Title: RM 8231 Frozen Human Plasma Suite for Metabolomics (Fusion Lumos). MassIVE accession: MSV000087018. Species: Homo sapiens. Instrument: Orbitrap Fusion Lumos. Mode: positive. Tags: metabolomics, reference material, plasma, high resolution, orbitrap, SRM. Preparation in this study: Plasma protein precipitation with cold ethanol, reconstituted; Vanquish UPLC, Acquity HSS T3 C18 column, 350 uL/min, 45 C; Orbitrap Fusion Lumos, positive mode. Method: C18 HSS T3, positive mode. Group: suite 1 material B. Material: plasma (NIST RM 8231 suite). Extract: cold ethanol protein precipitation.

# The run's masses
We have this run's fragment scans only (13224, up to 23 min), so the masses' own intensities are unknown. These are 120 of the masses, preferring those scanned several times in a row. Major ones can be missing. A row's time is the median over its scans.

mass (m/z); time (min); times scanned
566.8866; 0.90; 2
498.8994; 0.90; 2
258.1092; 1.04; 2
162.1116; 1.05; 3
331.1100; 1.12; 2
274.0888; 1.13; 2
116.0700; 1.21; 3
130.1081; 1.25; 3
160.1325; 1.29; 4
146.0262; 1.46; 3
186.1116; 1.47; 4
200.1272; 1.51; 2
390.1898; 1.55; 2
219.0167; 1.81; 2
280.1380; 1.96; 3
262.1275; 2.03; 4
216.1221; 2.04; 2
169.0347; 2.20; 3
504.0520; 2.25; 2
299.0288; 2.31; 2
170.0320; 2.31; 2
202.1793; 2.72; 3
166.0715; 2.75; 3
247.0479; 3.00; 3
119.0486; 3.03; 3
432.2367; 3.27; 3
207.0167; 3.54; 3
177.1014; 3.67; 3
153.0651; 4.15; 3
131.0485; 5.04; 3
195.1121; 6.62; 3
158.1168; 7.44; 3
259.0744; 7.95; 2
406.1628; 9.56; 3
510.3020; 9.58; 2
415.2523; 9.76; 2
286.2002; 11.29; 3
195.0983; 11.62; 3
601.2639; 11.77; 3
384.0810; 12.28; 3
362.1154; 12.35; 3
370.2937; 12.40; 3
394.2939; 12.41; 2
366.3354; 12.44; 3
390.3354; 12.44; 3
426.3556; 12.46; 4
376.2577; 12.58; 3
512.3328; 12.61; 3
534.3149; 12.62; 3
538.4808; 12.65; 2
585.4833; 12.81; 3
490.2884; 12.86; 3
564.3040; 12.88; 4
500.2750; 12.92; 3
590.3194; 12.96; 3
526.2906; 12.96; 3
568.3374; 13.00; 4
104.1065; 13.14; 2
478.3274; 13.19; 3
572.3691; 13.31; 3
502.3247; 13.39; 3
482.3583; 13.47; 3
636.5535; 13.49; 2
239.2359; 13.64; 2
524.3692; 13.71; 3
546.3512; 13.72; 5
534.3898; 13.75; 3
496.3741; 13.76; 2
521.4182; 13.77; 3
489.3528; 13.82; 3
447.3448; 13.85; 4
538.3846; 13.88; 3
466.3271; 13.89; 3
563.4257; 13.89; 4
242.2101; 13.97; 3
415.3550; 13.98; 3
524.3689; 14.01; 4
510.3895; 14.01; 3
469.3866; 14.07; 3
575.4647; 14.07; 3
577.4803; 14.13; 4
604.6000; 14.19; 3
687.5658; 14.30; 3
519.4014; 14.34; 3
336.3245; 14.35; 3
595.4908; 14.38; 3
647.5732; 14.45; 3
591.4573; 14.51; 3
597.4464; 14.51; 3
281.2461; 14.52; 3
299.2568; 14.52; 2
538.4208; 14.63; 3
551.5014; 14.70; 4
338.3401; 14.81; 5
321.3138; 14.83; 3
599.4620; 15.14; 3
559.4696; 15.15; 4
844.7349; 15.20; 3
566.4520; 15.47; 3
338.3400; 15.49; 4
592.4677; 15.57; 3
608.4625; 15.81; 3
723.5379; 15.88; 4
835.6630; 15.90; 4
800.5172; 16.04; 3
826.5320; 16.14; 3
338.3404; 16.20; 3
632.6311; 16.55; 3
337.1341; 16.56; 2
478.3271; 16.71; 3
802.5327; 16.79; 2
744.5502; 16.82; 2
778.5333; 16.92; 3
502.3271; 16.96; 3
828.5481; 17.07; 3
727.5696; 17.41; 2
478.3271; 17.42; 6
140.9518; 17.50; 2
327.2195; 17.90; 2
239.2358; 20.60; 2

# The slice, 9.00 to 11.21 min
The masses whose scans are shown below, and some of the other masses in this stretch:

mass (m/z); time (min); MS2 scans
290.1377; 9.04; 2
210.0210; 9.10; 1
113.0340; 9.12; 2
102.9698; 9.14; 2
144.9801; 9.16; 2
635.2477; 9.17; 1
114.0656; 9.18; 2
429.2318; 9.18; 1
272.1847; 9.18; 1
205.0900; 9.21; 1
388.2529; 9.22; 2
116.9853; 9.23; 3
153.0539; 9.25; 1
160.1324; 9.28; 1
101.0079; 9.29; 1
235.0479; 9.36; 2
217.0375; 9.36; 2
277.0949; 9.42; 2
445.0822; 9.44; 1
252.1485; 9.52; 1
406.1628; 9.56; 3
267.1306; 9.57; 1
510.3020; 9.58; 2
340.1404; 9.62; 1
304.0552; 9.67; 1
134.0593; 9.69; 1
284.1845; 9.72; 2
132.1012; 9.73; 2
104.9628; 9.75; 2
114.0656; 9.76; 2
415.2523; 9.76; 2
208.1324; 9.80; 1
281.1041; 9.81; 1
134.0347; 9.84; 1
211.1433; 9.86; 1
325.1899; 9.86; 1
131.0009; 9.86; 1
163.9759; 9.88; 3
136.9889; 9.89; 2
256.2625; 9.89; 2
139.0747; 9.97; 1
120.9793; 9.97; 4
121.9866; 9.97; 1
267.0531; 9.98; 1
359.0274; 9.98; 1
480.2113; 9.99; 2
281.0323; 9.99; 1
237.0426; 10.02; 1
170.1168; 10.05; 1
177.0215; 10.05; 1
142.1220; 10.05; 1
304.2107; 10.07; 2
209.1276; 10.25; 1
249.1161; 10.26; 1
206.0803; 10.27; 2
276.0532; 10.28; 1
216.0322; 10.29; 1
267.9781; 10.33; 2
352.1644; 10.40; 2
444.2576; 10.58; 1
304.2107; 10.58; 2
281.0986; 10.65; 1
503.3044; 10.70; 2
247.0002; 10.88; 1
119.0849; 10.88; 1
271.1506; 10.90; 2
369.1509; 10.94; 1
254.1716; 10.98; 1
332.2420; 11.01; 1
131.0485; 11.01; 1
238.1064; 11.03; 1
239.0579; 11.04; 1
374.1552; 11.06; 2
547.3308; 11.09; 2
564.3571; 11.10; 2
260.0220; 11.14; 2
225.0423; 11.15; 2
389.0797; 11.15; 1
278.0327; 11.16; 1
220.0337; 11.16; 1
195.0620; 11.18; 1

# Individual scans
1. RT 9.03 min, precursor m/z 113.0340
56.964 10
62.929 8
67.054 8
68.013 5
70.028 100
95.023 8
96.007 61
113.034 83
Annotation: Tentatively Uracil, O=c1cc[nH]c(=O)[nH]1 (C4H4N2O2, [M+H]+). Confidence 0.61.
Candidates for C4H4N2O2 [M+H]+, with the chance of each: Uracil, O=c1cc[nH]c(=O)[nH]1: 0.61 | not listed: 0.39
Peak assignments: m/z 113.034 C4H5N2O2+ precursor | m/z 96.007 C4H2NO2+ | m/z 95.023 C4H3N2O+ | m/z 70.028 C3H4NO+ | m/z 68.013 C3H2NO+

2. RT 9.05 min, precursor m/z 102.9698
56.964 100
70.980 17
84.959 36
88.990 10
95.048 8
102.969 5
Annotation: Likely calcium adduct ion: CaCH3O3+. Confidence 0.91.

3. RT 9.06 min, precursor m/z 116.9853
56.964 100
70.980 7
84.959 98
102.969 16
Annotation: Reads as inorganic or metal-containing ion. Confidence 0.80.

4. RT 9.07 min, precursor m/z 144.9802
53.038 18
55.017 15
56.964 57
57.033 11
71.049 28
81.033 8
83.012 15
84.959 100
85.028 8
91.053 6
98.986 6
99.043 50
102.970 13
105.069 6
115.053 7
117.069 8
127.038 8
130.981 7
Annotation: Precursor loses C2H2O to 102.970, C2H4O2 to 84.959. Low-mass fragments fit 83.012 C4H3O2+. No formula scored well. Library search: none.

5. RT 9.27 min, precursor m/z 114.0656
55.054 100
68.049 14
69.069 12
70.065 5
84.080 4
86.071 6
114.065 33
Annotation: Composition C4H8N3O+; not identified further. A better scan would help confirm this.

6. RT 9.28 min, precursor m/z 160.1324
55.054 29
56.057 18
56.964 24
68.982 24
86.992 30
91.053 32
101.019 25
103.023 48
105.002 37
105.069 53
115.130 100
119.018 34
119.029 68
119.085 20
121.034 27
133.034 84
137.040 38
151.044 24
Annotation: Best ion formula, uncertain: C8H18NO2+. Much of the strong signal is not assigned to this ion.

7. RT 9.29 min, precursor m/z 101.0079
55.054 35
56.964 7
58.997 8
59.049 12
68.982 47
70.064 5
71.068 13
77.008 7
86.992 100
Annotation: Likely magnesium adduct ion: MgC2H5O3+. Confidence 0.97.

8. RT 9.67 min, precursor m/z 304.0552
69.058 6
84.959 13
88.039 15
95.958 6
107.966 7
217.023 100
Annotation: Best ion formula, uncertain: C13H10N3O6+. Confidence 0.55.

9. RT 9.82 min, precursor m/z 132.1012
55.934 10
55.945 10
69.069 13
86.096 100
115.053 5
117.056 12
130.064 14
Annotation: Tentatively Isoleucine, CCC(C)C(N)C(=O)O or a related isomer (C6H13NO2, [M+H]+). Confidence 0.53. Likely class: Carboxylic acids and derivatives.
Peak assignments: m/z 86.096 C5H12N+ | m/z 69.069 C5H9+

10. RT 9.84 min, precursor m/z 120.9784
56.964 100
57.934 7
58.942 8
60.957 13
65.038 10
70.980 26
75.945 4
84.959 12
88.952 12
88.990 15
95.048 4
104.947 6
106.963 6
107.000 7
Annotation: Precursor loses CH4O to 88.952, C2H4O2 to 60.957. No formula scored well. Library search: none.

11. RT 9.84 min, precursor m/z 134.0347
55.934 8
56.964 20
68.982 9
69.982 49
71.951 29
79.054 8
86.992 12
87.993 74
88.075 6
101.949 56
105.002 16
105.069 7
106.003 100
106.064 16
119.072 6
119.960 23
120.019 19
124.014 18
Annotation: Precursor loses C2H4 to 106.003, C2H6O to 87.993. Low-mass fragments fit 79.054 C6H7+. No formula scored well. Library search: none.

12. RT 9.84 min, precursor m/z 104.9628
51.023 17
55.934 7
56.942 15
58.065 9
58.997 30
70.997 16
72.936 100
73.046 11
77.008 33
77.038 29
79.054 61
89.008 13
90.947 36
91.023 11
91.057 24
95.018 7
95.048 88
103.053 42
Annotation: Precursor loses CH4O to 72.936. No formula scored well. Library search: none.

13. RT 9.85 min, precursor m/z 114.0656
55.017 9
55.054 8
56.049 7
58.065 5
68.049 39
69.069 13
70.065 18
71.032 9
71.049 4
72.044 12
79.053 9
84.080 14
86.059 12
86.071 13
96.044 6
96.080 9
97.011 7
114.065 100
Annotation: Ion C4H8N3O+, likely [M+H]+ of C4H7N3O; structure open.

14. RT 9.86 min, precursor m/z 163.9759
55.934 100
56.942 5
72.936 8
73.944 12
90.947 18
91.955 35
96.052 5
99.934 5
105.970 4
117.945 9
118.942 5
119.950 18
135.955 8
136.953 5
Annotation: Reads as inorganic or metal-containing ion. Confidence 0.80.

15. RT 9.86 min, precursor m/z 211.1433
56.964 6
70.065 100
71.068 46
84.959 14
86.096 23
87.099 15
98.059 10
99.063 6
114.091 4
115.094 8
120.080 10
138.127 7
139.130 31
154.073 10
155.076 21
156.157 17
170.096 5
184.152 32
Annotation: [M+H]+ of C11H18N2O2; probably Cyclo(proline-leucine), CC(C)CC1NC(=O)C2CCCN2C1=O or a near isomer. Much of the strong signal is not assigned to this ion.

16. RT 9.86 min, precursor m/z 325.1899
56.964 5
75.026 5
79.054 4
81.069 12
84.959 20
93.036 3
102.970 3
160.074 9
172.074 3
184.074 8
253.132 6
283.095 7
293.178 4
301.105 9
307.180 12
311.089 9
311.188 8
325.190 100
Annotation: Low-mass fragments fit 81.069 C6H9+, 79.054 C6H7+. No formula scored well. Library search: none.

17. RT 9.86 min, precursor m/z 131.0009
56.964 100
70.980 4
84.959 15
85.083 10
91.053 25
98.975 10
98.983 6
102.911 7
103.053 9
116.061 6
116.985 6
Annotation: Likely calcium adduct ion: CaC3H7O3+. Confidence 0.85.

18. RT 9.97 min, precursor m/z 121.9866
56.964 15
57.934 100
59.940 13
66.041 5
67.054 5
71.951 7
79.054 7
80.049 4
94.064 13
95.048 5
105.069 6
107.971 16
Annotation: No formula scored well. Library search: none.

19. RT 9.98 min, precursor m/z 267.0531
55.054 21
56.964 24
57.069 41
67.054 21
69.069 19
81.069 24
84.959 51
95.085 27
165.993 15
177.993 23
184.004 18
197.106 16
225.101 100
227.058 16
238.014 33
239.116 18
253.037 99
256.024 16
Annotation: Likely calcium adduct ion: CaC11H15O5+. Confidence 0.62.

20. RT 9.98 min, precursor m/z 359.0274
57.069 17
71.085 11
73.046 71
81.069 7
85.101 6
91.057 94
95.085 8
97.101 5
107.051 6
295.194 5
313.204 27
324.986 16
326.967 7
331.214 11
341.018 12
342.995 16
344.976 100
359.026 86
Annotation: Low-mass fragments fit 97.101 C7H13+, 95.085 C7H11+, 85.101 C6H13+, 81.069 C6H9+, 71.085 C5H11+, 57.069 C4H9+. No formula scored well. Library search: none.

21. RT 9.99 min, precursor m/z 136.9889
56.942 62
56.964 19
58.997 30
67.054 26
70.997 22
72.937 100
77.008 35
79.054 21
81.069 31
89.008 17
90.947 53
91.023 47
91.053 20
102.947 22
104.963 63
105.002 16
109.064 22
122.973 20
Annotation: Likely iron adduct ion: FeC2H9O3+. Confidence 0.97.

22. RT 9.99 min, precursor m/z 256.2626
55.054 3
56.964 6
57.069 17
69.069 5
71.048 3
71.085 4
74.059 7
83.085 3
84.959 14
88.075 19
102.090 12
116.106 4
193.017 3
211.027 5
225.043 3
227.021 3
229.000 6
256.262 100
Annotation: [M+H]+ of C16H33NO; probably Palmitamide, CCCCCCCCCCCCCCCC(N)=O or a near isomer. Confidence 0.76. Likely class: Fatty Acyls.
Candidates for C16H33NO [M+H]+, with the chance of each: Palmitamide, CCCCCCCCCCCCCCCC(N)=O: 0.44 | not listed: 0.56
Peak assignments: m/z 256.262 C16H34NO+ precursor | m/z 116.106 C6H14NO+ | m/z 102.090 C5H12NO+ | m/z 88.075 C4H10NO+ | m/z 83.085 C6H11+ | m/z 74.059 C3H8NO+ | m/z 71.085 C5H11+ | m/z 71.048 C4H7O+ | m/z 69.069 C5H9+ | m/z 57.069 C4H9+ | m/z 55.054 C4H7+

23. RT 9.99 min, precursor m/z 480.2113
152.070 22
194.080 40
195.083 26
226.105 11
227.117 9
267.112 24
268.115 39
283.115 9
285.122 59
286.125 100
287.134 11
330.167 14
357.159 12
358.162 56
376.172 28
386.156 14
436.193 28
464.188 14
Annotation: Ion C26H30N3O6+, likely [M+H]+ of C26H29N3O6; structure open. Confidence 0.72.
Peak assignments: m/z 386.156 C21H24NO6+ | m/z 376.172 C20H26NO6+ | m/z 358.162 C20H24NO5+ | m/z 330.167 C19H24NO4+ | m/z 287.134 C13H21NO6+• | m/z 286.125 C13H20NO6+ | m/z 285.122 C16H17N2O3+ | m/z 283.115 C14H19O6+ | m/z 267.112 C16H15N2O2+ | m/z 227.117 C14H15N2O+ | m/z 194.080 C10H12NO3+ | m/z 152.070 C8H10NO2+

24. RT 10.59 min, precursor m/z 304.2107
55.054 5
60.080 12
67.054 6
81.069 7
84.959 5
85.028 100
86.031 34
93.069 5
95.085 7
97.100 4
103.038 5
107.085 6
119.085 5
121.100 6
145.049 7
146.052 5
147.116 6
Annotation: Lipid: CAR 8:0;O (C15H29NO5, [M+H]+).
Peak assignments: m/z 147.116 C11H15+ | m/z 145.049 C6H9O4+ | m/z 121.100 C9H13+ | m/z 119.085 C9H11+ | m/z 107.085 C8H11+ | m/z 103.038 C4H7O3+ | m/z 97.100 C7H13+ | m/z 95.085 C7H11+ | m/z 93.069 C7H9+ | m/z 85.028 C4H5O2+ | m/z 81.069 C6H9+ | m/z 67.054 C5H7+ | m/z 60.080 C3H10N+ | m/z 55.054 C4H7+

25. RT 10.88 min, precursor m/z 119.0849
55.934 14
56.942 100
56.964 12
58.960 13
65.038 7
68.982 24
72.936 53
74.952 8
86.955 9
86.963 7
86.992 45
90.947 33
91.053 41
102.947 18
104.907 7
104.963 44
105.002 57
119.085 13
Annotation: Composition C9H11+; not identified further. May be an in-source fragment. Much of the strong signal is not assigned to this ion.

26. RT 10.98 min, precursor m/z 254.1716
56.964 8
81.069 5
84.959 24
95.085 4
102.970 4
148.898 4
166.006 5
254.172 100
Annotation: No formula scored well. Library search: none.

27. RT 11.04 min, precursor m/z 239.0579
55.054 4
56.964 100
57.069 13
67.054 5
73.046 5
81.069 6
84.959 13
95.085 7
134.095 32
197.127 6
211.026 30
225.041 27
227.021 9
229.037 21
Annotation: Precursor loses C2H4 to 211.026. Low-mass fragments fit 134.095 C9H12N+, 95.085 C7H11+, 81.069 C6H9+, 67.054 C5H7+, 57.069 C4H9+. No formula scored well. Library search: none.

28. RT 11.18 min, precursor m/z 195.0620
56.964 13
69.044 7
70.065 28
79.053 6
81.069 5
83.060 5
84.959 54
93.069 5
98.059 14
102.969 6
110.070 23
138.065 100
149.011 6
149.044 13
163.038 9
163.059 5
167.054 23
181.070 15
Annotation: Low-mass fragments fit 138.065 C6H8N3O+, 93.069 C7H9+, 83.060 C4H7N2+, 79.053 C6H7+, 69.044 C3H5N2+. No formula scored well. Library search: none.

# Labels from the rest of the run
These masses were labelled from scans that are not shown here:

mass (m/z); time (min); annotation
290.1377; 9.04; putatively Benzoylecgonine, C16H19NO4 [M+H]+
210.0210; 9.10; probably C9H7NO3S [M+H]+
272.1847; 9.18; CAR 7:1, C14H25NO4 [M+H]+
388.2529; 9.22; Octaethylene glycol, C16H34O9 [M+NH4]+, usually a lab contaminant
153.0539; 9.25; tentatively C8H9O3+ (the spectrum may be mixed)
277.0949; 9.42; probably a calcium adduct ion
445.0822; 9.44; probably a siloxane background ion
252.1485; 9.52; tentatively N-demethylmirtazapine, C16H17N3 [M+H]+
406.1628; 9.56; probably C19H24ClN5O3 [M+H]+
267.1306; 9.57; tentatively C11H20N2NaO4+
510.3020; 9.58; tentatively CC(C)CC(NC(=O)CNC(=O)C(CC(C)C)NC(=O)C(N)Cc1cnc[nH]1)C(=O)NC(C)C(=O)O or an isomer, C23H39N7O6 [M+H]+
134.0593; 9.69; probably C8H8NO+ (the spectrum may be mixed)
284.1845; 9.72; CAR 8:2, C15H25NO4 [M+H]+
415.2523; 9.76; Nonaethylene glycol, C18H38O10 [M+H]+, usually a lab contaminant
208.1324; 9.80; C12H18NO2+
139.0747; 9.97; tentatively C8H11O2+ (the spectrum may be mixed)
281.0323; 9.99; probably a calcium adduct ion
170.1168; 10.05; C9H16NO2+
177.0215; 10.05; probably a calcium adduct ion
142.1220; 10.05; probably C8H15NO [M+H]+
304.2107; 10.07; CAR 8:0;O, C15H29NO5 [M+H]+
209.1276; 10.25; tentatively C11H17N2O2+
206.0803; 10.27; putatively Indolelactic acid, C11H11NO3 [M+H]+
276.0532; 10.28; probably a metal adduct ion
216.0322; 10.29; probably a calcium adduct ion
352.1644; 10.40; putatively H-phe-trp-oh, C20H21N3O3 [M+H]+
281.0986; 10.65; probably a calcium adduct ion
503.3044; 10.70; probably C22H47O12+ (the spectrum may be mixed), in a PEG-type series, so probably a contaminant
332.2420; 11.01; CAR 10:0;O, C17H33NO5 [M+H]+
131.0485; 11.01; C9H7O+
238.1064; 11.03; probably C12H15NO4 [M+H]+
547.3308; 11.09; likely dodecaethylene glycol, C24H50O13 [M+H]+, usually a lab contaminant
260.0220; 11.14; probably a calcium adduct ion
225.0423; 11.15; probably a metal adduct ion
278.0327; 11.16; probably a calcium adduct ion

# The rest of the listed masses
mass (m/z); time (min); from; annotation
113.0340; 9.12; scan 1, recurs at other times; tentatively Uracil, C4H4N2O2 [M+H]+ (perhaps background, or a peak's tail)
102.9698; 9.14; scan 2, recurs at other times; probably a calcium adduct ion (perhaps background, or a peak's tail)
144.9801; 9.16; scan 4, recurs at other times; unlabelled (perhaps background, or a peak's tail)
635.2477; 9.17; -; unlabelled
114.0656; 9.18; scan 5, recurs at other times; probably C4H8N3O+ (perhaps background, or a peak's tail)
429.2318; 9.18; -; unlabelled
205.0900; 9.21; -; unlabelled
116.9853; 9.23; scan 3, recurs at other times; probably an inorganic or metal-containing ion (perhaps background, or a peak's tail)
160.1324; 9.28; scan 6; tentatively C8H18NO2+ (the spectrum may be mixed)
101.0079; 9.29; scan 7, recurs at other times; probably a magnesium adduct ion (perhaps background, or a peak's tail)
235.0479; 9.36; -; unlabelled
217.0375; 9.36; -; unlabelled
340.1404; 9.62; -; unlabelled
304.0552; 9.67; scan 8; tentatively C13H10N3O6+
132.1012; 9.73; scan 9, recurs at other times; tentatively Isoleucine or an isomer, C6H13NO2 [M+H]+ (perhaps background, or a peak's tail)
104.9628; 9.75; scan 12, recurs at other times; unlabelled (perhaps background, or a peak's tail)
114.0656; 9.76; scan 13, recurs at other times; probably C4H7N3O [M+H]+ (perhaps background, or a peak's tail)
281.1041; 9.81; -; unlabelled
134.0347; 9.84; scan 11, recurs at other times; unlabelled (perhaps background, or a peak's tail)
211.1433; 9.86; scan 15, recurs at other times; likely Cyclo(proline-leucine) or an isomer, C11H18N2O2 [M+H]+ (the spectrum may be mixed) (perhaps background, or a peak's tail)
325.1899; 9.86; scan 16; unlabelled
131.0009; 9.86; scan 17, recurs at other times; probably a calcium adduct ion (perhaps background, or a peak's tail)
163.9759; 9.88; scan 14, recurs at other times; probably an inorganic or metal-containing ion (perhaps background, or a peak's tail)
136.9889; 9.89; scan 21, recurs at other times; probably an iron adduct ion (perhaps background, or a peak's tail)
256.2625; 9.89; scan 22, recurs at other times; likely Palmitamide or an isomer, C16H33NO [M+H]+, usually a lab contaminant (perhaps background, or a peak's tail)
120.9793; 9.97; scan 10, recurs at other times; unlabelled (perhaps background, or a peak's tail)
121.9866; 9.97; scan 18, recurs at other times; unlabelled (perhaps background, or a peak's tail)
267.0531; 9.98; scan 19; probably a calcium adduct ion
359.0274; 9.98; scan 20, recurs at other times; unlabelled (perhaps background, or a peak's tail)
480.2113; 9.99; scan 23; probably C26H29N3O6 [M+H]+
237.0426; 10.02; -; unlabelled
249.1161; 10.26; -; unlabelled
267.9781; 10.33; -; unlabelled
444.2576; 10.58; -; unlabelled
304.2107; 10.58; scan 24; CAR 8:0;O, C15H29NO5 [M+H]+
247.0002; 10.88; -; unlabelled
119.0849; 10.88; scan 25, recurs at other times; probably C9H11+ (the spectrum may be mixed) (perhaps background, or a peak's tail)
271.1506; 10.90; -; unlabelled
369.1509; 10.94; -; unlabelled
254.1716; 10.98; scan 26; unlabelled
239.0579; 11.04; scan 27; unlabelled
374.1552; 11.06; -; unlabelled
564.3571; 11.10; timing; probably [M+NH4]+ of the molecule that gives 547.3308 (likely dodecaethylene glycol), usually a lab contaminant
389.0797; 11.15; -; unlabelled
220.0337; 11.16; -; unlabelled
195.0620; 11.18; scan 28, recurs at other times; unlabelled (perhaps background, or a peak's tail)

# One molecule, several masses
- At 11.09 min, 2 masses probably come from one molecule, likely dodecaethylene glycol (C24H50O13), usually a lab contaminant: 547.3308 [M+H]+ and 564.3571 [M+NH4]+.